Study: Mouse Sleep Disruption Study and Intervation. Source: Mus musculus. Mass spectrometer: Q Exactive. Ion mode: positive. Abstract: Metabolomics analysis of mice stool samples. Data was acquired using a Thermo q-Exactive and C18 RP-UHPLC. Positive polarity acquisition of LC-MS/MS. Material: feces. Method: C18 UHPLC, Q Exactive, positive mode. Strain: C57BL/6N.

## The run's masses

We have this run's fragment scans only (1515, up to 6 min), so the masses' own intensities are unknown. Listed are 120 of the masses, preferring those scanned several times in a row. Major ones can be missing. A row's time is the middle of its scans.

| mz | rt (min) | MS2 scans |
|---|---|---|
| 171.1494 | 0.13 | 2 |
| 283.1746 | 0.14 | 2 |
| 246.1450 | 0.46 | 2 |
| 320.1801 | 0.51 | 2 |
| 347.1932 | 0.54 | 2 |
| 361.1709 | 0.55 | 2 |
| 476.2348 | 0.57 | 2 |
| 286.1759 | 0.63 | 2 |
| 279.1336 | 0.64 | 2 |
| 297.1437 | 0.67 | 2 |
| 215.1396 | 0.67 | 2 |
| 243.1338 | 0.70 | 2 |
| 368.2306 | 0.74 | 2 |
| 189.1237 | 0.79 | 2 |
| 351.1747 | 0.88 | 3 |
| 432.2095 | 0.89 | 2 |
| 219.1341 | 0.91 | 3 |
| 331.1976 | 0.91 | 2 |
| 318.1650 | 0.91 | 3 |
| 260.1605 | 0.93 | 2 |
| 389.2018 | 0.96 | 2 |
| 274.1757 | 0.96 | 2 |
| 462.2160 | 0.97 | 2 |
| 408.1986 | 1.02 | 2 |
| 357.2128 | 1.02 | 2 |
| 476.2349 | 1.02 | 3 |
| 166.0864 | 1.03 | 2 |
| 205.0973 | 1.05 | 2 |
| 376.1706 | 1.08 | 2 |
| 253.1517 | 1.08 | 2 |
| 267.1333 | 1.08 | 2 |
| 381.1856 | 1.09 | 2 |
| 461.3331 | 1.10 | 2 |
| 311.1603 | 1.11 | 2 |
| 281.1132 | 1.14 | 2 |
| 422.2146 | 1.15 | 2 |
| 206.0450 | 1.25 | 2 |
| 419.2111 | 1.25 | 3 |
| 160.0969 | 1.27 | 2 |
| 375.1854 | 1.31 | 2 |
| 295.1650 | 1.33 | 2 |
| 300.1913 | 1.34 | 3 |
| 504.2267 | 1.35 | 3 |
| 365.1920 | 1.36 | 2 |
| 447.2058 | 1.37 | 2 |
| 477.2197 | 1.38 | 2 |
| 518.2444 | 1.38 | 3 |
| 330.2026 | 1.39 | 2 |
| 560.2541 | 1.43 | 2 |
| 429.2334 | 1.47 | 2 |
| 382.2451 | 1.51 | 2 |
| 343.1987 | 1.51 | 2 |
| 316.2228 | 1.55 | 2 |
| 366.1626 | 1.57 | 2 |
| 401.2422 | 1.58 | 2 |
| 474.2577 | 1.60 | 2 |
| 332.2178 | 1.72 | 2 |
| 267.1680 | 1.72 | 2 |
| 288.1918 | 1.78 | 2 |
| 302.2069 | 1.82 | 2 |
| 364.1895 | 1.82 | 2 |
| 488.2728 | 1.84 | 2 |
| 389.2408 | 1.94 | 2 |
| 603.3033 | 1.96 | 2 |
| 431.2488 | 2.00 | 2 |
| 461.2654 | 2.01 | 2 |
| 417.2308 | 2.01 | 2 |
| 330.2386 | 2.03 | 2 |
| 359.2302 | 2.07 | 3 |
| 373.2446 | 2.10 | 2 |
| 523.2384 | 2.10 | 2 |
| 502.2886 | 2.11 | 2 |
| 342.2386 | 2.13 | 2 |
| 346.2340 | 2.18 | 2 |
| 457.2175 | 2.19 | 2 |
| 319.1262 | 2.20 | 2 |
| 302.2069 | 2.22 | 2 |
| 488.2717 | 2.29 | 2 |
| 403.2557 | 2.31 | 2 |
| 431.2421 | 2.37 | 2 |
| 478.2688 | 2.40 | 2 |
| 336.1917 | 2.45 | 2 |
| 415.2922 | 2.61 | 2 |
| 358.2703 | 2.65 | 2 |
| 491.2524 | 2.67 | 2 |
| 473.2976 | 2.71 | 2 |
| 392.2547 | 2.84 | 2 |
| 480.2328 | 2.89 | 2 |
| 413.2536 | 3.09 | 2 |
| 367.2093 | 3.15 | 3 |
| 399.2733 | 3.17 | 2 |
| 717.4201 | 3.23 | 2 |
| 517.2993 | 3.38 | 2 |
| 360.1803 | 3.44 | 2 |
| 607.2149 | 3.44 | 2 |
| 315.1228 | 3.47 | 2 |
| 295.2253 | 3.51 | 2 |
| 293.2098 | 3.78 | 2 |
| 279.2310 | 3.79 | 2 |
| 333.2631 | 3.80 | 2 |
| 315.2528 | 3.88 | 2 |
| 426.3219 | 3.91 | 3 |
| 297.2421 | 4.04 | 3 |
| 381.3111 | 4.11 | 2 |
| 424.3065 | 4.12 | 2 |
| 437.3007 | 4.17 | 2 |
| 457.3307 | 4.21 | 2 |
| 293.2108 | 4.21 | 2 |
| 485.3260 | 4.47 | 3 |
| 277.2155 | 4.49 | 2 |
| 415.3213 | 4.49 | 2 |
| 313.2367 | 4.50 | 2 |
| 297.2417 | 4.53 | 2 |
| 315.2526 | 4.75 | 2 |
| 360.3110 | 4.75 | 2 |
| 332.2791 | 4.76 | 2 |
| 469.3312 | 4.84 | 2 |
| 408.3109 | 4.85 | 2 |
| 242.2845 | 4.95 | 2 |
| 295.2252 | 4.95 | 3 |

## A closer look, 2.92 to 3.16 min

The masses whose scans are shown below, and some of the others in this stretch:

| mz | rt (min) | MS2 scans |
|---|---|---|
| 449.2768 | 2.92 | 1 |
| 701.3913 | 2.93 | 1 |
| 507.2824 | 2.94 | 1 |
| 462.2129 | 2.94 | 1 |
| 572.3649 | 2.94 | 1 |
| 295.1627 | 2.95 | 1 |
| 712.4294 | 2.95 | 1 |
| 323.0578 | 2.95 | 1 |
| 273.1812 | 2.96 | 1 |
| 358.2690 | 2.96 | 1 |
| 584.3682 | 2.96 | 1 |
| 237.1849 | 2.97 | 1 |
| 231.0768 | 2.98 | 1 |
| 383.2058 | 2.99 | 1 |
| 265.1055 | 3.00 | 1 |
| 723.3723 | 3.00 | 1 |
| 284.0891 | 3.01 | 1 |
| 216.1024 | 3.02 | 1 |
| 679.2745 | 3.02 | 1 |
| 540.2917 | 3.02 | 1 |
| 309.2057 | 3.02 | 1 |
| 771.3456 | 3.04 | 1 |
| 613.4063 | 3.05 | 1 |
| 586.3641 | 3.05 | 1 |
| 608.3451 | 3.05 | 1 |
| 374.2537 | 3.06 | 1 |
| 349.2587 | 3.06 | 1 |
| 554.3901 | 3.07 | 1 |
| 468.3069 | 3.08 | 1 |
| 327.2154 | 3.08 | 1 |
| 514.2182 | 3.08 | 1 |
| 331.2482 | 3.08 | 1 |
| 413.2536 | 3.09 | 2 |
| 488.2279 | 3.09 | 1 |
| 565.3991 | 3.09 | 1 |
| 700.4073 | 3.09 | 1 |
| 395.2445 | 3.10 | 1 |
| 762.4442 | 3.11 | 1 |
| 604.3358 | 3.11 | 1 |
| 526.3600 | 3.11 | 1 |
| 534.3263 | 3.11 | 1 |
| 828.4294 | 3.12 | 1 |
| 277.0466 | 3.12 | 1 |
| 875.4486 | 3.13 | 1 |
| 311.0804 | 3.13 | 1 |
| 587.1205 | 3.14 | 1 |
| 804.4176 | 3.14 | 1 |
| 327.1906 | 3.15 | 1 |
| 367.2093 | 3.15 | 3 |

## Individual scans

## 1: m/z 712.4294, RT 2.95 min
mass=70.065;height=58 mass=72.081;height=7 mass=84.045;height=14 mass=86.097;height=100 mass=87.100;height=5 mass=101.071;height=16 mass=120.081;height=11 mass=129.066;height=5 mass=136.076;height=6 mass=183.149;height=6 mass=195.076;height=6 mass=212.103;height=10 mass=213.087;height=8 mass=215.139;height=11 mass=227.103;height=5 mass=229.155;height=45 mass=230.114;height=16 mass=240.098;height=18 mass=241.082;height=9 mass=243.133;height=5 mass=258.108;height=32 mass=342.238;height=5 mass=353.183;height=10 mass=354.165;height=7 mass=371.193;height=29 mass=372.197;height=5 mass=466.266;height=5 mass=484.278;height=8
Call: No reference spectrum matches. Formula: undetermined. Fragments with one fitting formula: 136.076 C8H10NO+, 101.071 C4H9N2O+, 86.097 C5H12N+, 84.045 C4H6NO+, 72.081 C4H10N+, 70.065 C4H8N+. Possible markers: 86.097 (leucine or isoleucine immonium), 70.065 (proline immonium).

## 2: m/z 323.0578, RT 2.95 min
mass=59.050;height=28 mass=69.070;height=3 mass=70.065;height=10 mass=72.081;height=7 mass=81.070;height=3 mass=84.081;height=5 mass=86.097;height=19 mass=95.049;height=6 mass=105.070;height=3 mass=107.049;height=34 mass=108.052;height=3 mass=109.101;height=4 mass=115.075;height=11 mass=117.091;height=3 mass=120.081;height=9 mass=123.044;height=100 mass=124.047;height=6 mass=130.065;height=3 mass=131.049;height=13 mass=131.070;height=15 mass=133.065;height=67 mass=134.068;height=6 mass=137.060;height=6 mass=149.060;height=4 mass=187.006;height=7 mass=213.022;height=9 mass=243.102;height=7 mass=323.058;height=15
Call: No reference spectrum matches. Formula: undetermined. Fragments with one fitting formula: 86.097 C5H12N+, 84.081 C5H10N+, 72.081 C4H10N+, 70.065 C4H8N+, 59.050 C3H7O+. Possible markers: 86.097 (leucine or isoleucine immonium).

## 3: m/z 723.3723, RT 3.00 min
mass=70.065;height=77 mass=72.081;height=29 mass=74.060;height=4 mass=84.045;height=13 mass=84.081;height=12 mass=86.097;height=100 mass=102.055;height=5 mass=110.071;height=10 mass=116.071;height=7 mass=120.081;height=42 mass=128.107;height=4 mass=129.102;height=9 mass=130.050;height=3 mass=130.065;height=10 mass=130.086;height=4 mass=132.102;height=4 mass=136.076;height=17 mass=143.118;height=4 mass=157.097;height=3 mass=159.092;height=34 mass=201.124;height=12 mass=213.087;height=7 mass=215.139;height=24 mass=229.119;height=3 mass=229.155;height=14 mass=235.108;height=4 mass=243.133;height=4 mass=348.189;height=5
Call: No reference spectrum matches. Formula: undetermined. Fragments with one fitting formula: 159.092 C10H11N2+, 130.065 C9H8N+, 116.071 C5H10NO2+, 86.097 C5H12N+, 84.081 C5H10N+, 84.045 C4H6NO+, 72.081 C4H10N+, 70.065 C4H8N+. Possible markers: 159.092 (tryptophan immonium), 86.097 (leucine or isoleucine immonium), 70.065 (proline immonium).

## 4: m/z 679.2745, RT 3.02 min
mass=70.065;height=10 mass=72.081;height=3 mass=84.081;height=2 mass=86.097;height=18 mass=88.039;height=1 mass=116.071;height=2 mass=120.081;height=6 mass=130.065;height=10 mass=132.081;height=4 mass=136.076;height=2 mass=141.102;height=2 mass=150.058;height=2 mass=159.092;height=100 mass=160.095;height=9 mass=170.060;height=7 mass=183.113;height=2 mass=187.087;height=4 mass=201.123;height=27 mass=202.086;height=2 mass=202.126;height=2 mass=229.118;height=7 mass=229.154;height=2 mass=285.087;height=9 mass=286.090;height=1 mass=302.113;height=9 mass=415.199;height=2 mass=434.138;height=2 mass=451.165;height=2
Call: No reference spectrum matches. Formula candidates: C25H47N2O19+, score 0.10. Fragments with one fitting formula: 159.092 C10H11N2+, 130.065 C9H8N+, 86.097 C5H12N+, 70.065 C4H8N+. Possible markers: 159.092 (tryptophan immonium), 86.097 (leucine or isoleucine immonium).

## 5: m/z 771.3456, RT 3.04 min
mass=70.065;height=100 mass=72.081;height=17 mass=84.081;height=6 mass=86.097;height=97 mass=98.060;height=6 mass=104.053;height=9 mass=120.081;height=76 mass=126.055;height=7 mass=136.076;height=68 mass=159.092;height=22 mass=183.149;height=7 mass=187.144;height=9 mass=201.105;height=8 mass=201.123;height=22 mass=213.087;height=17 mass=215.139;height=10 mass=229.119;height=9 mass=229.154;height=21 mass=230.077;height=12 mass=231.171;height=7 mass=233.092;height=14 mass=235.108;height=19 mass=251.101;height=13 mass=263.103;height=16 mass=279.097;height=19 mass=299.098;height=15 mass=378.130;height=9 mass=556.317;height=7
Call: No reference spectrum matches. Formula: undetermined. Fragments with one fitting formula: 159.092 C10H11N2+, 86.097 C5H12N+, 84.081 C5H10N+, 72.081 C4H10N+, 70.065 C4H8N+. Possible markers: 159.092 (tryptophan immonium), 86.097 (leucine or isoleucine immonium), 70.065 (proline immonium).

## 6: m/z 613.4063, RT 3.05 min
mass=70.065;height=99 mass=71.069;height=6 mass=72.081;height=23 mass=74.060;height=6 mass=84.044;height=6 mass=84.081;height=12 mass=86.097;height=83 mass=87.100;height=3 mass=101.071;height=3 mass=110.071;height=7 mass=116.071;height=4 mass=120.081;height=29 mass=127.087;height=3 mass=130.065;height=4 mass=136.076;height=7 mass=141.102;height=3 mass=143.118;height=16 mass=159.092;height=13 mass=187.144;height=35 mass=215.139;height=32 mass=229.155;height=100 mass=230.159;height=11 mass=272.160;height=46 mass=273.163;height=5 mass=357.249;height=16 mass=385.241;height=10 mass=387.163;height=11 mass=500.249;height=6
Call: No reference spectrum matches. Formula: undetermined. Fragments with one fitting formula: 159.092 C10H11N2+, 86.097 C5H12N+, 84.081 C5H10N+, 84.044 C4H6NO+, 74.060 C3H8NO+, 72.081 C4H10N+, 70.065 C4H8N+. Possible markers: 86.097 (leucine or isoleucine immonium), 70.065 (proline immonium).

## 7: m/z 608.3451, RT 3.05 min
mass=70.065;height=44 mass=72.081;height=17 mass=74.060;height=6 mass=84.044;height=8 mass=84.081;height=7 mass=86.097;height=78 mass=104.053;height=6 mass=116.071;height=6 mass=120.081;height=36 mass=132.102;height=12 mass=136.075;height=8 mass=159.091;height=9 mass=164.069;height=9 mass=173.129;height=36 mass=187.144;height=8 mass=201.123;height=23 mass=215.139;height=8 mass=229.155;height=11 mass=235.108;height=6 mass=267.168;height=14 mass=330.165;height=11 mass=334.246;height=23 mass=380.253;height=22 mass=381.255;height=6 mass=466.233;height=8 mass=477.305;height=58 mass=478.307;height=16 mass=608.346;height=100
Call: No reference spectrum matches. Formula candidates: C33H46N5O6+, score 0.10. Fragments with one fitting formula: 159.091 C10H11N2+, 116.071 C5H10NO2+, 86.097 C5H12N+, 84.081 C5H10N+, 84.044 C4H6NO+, 74.060 C3H8NO+, 72.081 C4H10N+, 70.065 C4H8N+. Possible markers: 86.097 (leucine or isoleucine immonium), 70.065 (proline immonium).

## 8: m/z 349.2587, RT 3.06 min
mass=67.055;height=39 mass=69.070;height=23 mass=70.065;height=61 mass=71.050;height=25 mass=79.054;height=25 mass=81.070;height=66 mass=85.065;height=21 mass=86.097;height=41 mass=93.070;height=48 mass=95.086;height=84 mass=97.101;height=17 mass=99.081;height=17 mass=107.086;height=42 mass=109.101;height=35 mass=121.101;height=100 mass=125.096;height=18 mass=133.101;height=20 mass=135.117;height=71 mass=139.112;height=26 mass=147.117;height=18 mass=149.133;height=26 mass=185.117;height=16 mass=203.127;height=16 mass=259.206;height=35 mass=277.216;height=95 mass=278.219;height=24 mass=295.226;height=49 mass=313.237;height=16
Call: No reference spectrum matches. Formula: undetermined. Losses from the precursor: 2 H2O to 313.237, 3 H2O to 295.226. Fragments with one fitting formula: 149.133 C11H17+, 147.117 C11H15+, 135.117 C10H15+, 133.101 C10H13+, 121.101 C9H13+, 109.101 C8H13+, 107.086 C8H11+, 97.101 C7H13+, 95.086 C7H11+, 93.070 C7H9+, 86.097 C5H12N+, 81.070 C6H9+, 79.054 C6H7+, 71.050 C4H7O+, 70.065 C4H8N+, 69.070 C5H9+, 67.055 C5H7+. Possible markers: 86.097 (leucine or isoleucine immonium), 70.065 (proline immonium).

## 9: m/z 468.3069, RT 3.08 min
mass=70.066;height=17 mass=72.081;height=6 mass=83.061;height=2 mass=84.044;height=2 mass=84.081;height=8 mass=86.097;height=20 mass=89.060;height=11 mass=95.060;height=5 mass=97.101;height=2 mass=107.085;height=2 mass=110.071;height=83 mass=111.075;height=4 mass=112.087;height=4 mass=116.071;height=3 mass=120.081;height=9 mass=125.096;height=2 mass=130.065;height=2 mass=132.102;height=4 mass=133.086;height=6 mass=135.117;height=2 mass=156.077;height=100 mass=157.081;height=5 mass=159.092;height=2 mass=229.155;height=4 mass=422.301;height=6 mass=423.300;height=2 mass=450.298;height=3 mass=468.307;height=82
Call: Best ion formula, uncertain: C24H42N3O6+. A better scan would help confirm this.
Assigned peaks:
- 468.307 = C24H42N3O6+ (precursor)
- 422.301 = C23H40N3O4+ (loss of CH2O2)
- 229.155 = C11H21N2O3+
- 156.077 = C6H10N3O2+
- 110.071 = C5H8N3+
- 95.060 = C5H7N2+
- 86.097 = C5H12N+
- 84.081 = C5H10N+
- 72.081 = C4H10N+
- 70.066 = C4H8N+

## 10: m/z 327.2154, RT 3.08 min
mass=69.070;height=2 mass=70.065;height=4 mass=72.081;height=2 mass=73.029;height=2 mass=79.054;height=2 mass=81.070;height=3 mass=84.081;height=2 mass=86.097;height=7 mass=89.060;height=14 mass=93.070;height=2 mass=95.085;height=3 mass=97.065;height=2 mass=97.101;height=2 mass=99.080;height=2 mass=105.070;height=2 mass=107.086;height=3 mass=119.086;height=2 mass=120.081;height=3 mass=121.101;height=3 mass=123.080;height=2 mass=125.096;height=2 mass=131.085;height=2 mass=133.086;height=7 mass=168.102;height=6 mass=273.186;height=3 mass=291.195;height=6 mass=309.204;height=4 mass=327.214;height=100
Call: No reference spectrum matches. Formula: undetermined. Losses from the precursor: H2O to 309.204, 2 H2O to 291.195. Fragments with one fitting formula: 133.086 C6H13O3+, 131.085 C10H11+, 121.101 C9H13+, 119.086 C9H11+, 107.086 C8H11+, 105.070 C8H9+, 97.101 C7H13+, 95.085 C7H11+, 93.070 C7H9+, 89.060 C4H9O2+, 86.097 C5H12N+, 84.081 C5H10N+, 81.070 C6H9+, 79.054 C6H7+, 73.029 C3H5O2+, 72.081 C4H10N+, 70.065 C4H8N+, 69.070 C5H9+. Possible markers: 133.086 (polyethylene glycol unit), 89.060 (polyethylene glycol unit), 86.097 (leucine or isoleucine immonium).

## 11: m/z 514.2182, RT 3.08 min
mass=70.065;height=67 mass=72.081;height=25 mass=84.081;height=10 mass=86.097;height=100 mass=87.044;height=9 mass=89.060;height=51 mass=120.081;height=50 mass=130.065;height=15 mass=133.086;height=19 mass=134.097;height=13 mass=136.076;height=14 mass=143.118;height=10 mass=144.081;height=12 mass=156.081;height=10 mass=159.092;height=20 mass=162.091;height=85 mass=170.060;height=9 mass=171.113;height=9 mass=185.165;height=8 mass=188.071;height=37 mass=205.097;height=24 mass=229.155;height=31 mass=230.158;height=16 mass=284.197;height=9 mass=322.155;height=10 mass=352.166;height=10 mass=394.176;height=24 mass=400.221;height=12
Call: Best ion formula, uncertain: C26H32N3O8+.
Assigned peaks:
- 394.176 = C22H24N3O4+ (loss of C4H8O4)
- 352.166 = C20H22N3O3+ (loss of C6H10O5)
- 322.155 = C19H20N3O2+ (loss of C7H12O6)
- 284.197 = C14H26N3O3+
- 229.155 = C11H21N2O3+
- 205.097 = C11H13N2O2+
- 188.071 = C11H10NO2+
- 185.165 = C10H21N2O+
- 171.113 = C8H15N2O2+
- 170.060 = C11H8NO+
- 162.091 = C10H12NO+
- 159.092 = C10H11N2+
- 156.081 = C11H10N+
- 144.081 = C10H10N+
- 143.118 = C7H15N2O+
- 136.076 = C8H10NO+
- 134.097 = C9H12N+
- 133.086 = C6H13O3+
- 130.065 = C9H8N+
- 89.060 = C4H9O2+
- 87.044 = C4H7O2+
- 86.097 = C5H12N+
- 84.081 = C5H10N+
- 72.081 = C4H10N+
- 70.065 = C4H8N+

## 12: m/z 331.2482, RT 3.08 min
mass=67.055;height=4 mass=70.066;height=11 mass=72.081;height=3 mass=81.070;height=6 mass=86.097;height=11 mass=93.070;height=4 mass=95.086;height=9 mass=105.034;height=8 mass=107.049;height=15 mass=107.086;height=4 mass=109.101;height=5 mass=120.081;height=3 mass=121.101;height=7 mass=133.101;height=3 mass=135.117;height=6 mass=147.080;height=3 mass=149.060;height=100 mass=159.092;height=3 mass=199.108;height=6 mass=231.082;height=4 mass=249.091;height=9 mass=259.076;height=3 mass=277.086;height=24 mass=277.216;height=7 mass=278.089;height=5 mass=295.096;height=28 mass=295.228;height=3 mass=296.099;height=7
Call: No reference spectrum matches. Formula: undetermined. Fragments with one fitting formula: 121.101 C9H13+, 95.086 C7H11+, 86.097 C5H12N+, 81.070 C6H9+, 70.066 C4H8N+.

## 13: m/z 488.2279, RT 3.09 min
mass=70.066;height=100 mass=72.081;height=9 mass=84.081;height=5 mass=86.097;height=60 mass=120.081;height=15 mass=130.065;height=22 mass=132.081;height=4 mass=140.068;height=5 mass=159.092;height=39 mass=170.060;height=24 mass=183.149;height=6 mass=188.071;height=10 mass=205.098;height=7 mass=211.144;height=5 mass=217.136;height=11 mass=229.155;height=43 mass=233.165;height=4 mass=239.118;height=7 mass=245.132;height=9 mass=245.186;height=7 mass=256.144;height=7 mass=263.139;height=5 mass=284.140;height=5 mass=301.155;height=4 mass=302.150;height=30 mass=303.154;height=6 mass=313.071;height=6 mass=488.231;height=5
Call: Likely NC(Cc1c[nH]c2ccccc12)C(=O)N1CCCC1C(=O)NC(Cc1c[nH]c2ccccc12)C(=O)O or a close isomer (C27H29N5O4, [M+H]+).
Assigned peaks:
- 488.231 = C27H30N5O4+ (precursor)
- 302.150 = C16H20N3O3+ (loss of C11H10N2O)
- 301.155 = C17H21N2O3+ (loss of C10H9N3O)
- 284.140 = C16H18N3O2+
- 263.139 = C14H19N2O3+
- 256.144 = C15H18N3O+
- 245.132 = C19H17+
- 239.118 = C15H15N2O+
- 233.165 = C14H21N2O+
- 229.155 = C11H21N2O3+
- 211.144 = C11H19N2O2+
- 205.098 = C11H13N2O2+
- 188.071 = C11H10NO2+
- 183.149 = C10H19N2O+
- 170.060 = C11H8NO+
- 159.092 = C10H11N2+
- 132.081 = C9H10N+
- 130.065 = C9H8N+
- 86.097 = C5H12N+
- 84.081 = C5H10N+
- 72.081 = C4H10N+
- 70.066 = C4H8N+

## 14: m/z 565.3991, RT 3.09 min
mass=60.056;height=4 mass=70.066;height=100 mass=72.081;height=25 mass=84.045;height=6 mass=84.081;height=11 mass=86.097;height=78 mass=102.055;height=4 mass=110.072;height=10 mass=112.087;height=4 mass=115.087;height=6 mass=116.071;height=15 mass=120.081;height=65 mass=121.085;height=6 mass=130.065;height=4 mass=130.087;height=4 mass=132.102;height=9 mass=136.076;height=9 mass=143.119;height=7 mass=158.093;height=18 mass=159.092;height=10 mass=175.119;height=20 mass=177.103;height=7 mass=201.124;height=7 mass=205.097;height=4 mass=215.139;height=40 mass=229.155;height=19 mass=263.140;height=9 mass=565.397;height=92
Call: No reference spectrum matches. Formula: undetermined. Fragments with one fitting formula: 143.119 C7H15N2O+, 136.076 C8H10NO+, 132.102 C6H14NO2+, 116.071 C5H10NO2+, 115.087 C5H11N2O+, 86.097 C5H12N+, 84.081 C5H10N+, 84.045 C4H6NO+, 72.081 C4H10N+, 70.066 C4H8N+. Possible markers: 86.097 (leucine or isoleucine immonium), 70.066 (proline immonium).

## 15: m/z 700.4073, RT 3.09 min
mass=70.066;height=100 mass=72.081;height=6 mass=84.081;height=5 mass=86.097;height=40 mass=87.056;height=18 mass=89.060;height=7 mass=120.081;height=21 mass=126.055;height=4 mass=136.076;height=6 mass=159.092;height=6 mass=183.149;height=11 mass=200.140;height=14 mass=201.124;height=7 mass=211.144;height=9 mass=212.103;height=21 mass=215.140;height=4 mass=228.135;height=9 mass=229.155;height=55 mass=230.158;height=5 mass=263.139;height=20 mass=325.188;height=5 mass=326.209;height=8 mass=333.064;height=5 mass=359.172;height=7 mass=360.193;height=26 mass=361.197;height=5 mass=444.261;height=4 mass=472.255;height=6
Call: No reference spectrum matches. Formula: undetermined. Fragments with one fitting formula: 159.092 C10H11N2+, 136.076 C8H10NO+, 89.060 C4H9O2+, 87.056 C3H7N2O+, 86.097 C5H12N+, 72.081 C4H10N+, 70.066 C4H8N+. Possible markers: 86.097 (leucine or isoleucine immonium), 70.066 (proline immonium).

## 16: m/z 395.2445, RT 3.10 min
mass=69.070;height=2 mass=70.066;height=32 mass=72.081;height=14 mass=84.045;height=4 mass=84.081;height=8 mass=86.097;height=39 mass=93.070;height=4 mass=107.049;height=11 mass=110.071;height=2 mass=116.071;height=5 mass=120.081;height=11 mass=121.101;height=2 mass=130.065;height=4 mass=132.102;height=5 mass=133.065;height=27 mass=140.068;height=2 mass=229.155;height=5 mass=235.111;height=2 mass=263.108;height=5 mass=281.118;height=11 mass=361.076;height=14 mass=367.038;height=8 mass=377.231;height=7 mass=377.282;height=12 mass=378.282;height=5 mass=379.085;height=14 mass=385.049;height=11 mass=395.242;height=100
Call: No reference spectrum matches. Formula candidates: C23H31N4O2+, score 0.12. Fragments with one fitting formula: 132.102 C6H14NO2+, 130.065 C9H8N+, 121.101 C9H13+, 116.071 C5H10NO2+, 107.049 C7H7O+, 93.070 C7H9+, 86.097 C5H12N+, 84.081 C5H10N+, 84.045 C4H6NO+, 72.081 C4H10N+, 70.066 C4H8N+, 69.070 C5H9+. Possible markers: 86.097 (leucine or isoleucine immonium), 84.081 (lysine or pipecolate immonium), 70.066 (proline immonium).

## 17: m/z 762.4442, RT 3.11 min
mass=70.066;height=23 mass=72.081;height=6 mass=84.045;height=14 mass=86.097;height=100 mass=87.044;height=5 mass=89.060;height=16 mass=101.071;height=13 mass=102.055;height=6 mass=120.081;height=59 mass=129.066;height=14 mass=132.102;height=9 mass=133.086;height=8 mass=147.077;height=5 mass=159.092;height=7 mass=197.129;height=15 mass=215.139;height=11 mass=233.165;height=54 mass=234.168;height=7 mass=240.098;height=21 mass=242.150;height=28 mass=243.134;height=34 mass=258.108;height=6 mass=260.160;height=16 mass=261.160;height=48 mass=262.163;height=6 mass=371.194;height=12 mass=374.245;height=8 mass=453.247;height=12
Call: Likely formula C37H59N7O10 ([M+H]+, ion C37H60N7O10+). A better scan would help confirm this.
Assigned peaks:
- 374.245 = C21H32N3O3+
- 371.194 = C16H27N4O6+
- 261.160 = C15H21N2O2+
- 260.160 = C11H22N3O4+
- 258.108 = C10H16N3O5+
- 243.134 = C11H19N2O4+
- 242.150 = C11H20N3O3+
- 240.098 = C10H14N3O4+
- 233.165 = C14H21N2O+
- 215.139 = C10H19N2O3+
- 197.129 = C10H17N2O2+
- 159.092 = C10H11N2+
- 147.077 = C5H11N2O3+
- 132.102 = C6H14NO2+
- 129.066 = C5H9N2O2+
- 102.055 = C4H8NO2+
- 101.071 = C4H9N2O+
- 87.044 = C4H7O2+
- 86.097 = C5H12N+
- 84.045 = C4H6NO+
- 72.081 = C4H10N+
- 70.066 = C4H8N+

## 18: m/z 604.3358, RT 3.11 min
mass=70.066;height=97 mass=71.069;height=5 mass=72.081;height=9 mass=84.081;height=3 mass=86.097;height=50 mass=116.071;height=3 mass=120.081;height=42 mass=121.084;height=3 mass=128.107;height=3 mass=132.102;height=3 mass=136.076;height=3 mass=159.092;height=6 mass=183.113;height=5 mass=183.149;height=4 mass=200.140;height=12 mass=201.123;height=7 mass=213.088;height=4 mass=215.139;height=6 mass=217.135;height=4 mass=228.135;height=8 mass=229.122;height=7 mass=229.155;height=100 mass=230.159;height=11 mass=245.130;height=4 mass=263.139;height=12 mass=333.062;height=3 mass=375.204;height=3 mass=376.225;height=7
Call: Likely formula C30H45N5O8 ([M+H]+, ion C30H46N5O8+). A better scan would help confirm this.
Assigned peaks:
- 263.139 = C14H19N2O3+
- 229.155 = C11H21N2O3+
- 229.122 = C15H17O2+
- 228.135 = C10H18N3O3+
- 215.139 = C10H19N2O3+
- 201.123 = C9H17N2O3+
- 200.140 = C9H18N3O2+
- 183.149 = C10H19N2O+
- 183.113 = C9H15N2O2+
- 159.092 = C10H11N2+
- 86.097 = C5H12N+
- 72.081 = C4H10N+
- 70.066 = C4H8N+

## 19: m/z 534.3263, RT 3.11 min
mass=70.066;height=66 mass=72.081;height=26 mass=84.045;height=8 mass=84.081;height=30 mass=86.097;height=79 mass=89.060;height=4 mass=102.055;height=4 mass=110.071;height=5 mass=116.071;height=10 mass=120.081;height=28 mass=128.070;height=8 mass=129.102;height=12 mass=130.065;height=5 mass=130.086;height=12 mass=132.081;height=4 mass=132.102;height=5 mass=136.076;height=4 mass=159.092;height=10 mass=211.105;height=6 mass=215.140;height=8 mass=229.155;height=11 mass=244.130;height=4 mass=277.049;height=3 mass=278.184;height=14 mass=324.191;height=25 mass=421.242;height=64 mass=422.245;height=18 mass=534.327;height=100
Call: Likely formula C25H45N5O6 ([M+Na]+, ion C25H45N5NaO6+). Another ion of the same compound would help confirm this.
Assigned peaks:
- 534.327 = C25H45N5NaO6+ (precursor)
- 229.155 = C11H21N2O3+
- 159.092 = C10H11N2+
- 136.076 = C8H10NO+
- 132.102 = C6H14NO2+
- 132.081 = C9H10N+
- 130.086 = C6H12NO2+
- 130.065 = C9H8N+
- 129.102 = C6H13N2O+
- 128.070 = C6H10NO2+
- 116.071 = C5H10NO2+
- 110.071 = C5H8N3+
- 102.055 = C4H8NO2+
- 86.097 = C5H12N+
- 84.081 = C5H10N+
- 84.045 = C4H6NO+
- 72.081 = C4H10N+
- 70.066 = C4H8N+

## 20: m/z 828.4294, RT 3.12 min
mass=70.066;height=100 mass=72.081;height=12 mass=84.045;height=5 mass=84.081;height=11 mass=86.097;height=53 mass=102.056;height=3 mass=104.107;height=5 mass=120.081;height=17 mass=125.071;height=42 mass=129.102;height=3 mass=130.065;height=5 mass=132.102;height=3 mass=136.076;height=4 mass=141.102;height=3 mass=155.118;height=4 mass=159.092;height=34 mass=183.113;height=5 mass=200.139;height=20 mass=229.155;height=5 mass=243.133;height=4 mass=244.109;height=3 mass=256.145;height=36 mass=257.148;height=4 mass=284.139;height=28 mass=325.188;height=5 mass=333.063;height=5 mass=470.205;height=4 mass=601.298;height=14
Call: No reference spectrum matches. Formula: undetermined. Fragments with one fitting formula: 159.092 C10H11N2+, 130.065 C9H8N+, 86.097 C5H12N+, 84.081 C5H10N+, 72.081 C4H10N+, 70.066 C4H8N+. Possible markers: 159.092 (tryptophan immonium), 86.097 (leucine or isoleucine immonium), 70.066 (proline immonium).

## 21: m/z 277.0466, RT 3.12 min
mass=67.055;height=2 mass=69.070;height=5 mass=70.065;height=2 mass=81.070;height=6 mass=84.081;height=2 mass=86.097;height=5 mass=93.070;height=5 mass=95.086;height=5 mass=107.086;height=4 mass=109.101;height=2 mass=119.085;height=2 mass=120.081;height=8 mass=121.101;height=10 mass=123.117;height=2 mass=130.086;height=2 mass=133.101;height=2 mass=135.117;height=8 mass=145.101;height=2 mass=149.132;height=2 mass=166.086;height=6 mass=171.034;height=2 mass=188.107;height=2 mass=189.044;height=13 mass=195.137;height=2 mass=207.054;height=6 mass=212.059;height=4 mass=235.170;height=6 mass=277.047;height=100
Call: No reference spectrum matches. Formula: undetermined. Fragments with one fitting formula: 121.101 C9H13+, 119.085 C9H11+, 109.101 C8H13+, 107.086 C8H11+, 95.086 C7H11+, 93.070 C7H9+, 81.070 C6H9+, 70.065 C4H8N+, 69.070 C5H9+, 67.055 C5H7+. Possible markers: 70.065 (proline immonium).

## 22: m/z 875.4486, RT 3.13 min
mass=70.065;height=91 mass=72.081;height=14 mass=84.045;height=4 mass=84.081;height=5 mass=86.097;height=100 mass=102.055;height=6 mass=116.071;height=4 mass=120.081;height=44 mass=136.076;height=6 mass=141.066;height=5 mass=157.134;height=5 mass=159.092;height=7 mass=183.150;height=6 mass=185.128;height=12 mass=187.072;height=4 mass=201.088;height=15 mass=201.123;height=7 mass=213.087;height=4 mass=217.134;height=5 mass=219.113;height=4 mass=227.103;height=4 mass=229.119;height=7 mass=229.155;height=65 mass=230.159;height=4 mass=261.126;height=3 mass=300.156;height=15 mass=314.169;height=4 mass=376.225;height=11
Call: Best ion formula, uncertain: C41H63N8O13+. A better scan would help confirm this.
Assigned peaks:
- 229.155 = C11H21N2O3+
- 219.113 = C12H15N2O2+
- 217.134 = C13H17N2O+
- 213.087 = C9H13N2O4+
- 201.123 = C9H17N2O3+
- 185.128 = C9H17N2O2+
- 183.150 = C10H19N2O+
- 159.092 = C10H11N2+
- 157.134 = C8H17N2O+
- 141.066 = C6H9N2O2+
- 136.076 = C8H10NO+
- 102.055 = C4H8NO2+
- 86.097 = C5H12N+
- 84.081 = C5H10N+
- 84.045 = C4H6NO+
- 72.081 = C4H10N+
- 70.065 = C4H8N+

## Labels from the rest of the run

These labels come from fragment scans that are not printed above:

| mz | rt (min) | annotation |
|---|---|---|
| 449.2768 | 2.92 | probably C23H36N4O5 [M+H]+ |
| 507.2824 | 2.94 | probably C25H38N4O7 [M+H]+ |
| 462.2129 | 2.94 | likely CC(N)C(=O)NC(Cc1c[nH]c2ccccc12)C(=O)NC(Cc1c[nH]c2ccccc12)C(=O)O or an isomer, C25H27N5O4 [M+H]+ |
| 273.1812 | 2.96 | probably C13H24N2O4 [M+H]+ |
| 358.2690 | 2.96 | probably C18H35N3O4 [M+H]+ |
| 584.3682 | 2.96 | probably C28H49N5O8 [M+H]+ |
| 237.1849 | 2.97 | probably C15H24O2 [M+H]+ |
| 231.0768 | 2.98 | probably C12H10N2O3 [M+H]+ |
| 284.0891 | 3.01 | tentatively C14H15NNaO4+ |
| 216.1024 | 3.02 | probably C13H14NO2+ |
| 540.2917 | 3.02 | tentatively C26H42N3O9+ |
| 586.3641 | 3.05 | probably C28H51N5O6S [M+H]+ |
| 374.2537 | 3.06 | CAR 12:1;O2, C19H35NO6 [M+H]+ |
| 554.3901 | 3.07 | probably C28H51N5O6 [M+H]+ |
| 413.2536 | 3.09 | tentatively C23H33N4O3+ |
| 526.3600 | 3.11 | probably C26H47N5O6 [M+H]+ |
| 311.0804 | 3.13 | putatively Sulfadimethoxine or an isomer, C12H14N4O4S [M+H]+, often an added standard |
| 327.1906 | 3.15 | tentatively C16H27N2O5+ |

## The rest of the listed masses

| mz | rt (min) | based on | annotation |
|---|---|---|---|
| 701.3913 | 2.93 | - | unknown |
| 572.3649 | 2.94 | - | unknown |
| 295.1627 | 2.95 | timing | probably [M+Na]+ of the molecule that gives 273.1812 (C13H24N2O4) |
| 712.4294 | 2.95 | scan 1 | unknown |
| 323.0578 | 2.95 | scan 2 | unknown |
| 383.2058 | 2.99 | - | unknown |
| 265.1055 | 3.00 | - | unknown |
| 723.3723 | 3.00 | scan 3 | unknown |
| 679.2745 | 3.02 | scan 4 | unknown |
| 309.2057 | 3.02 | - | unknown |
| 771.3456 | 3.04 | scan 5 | unknown |
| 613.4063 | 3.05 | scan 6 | unknown |
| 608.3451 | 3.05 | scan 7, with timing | probably [M+Na]+ of the molecule that gives 586.3641 (C28H51N5O6S) |
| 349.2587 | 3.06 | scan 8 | unknown |
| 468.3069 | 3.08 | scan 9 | tentatively C24H42N3O6+ |
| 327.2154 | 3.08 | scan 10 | unknown |
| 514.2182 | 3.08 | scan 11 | tentatively C26H32N3O8+ |
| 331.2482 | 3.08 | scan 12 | unknown |
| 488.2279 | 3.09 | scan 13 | likely NC(Cc1c[nH]c2ccccc12)C(=O)N1CCCC1C(=O)NC(Cc1c[nH]c2ccccc12)C(=O)O or an isomer, C27H29N5O4 [M+H]+ |
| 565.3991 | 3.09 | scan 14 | unknown |
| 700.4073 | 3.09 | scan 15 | unknown |
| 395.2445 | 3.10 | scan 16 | unknown |
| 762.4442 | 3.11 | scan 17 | probably C37H59N7O10 [M+H]+ |
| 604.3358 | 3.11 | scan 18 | probably C30H45N5O8 [M+H]+ |
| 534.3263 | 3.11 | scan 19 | probably C25H45N5O6 [M+Na]+ |
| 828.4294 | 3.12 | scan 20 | unknown |
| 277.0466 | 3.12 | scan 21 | unknown |
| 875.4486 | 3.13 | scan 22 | tentatively C41H63N8O13+ |
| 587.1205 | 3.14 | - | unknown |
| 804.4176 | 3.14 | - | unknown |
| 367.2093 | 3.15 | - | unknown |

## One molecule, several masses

- At 2.96 min, 2 masses probably come from one molecule, C13H24N2O4: 273.1812 [M+H]+ and 295.1627 [M+Na]+.
- At 3.05 min, 2 masses probably come from one molecule, C28H51N5O6S: 586.3641 [M+H]+ and 608.3451 [M+Na]+.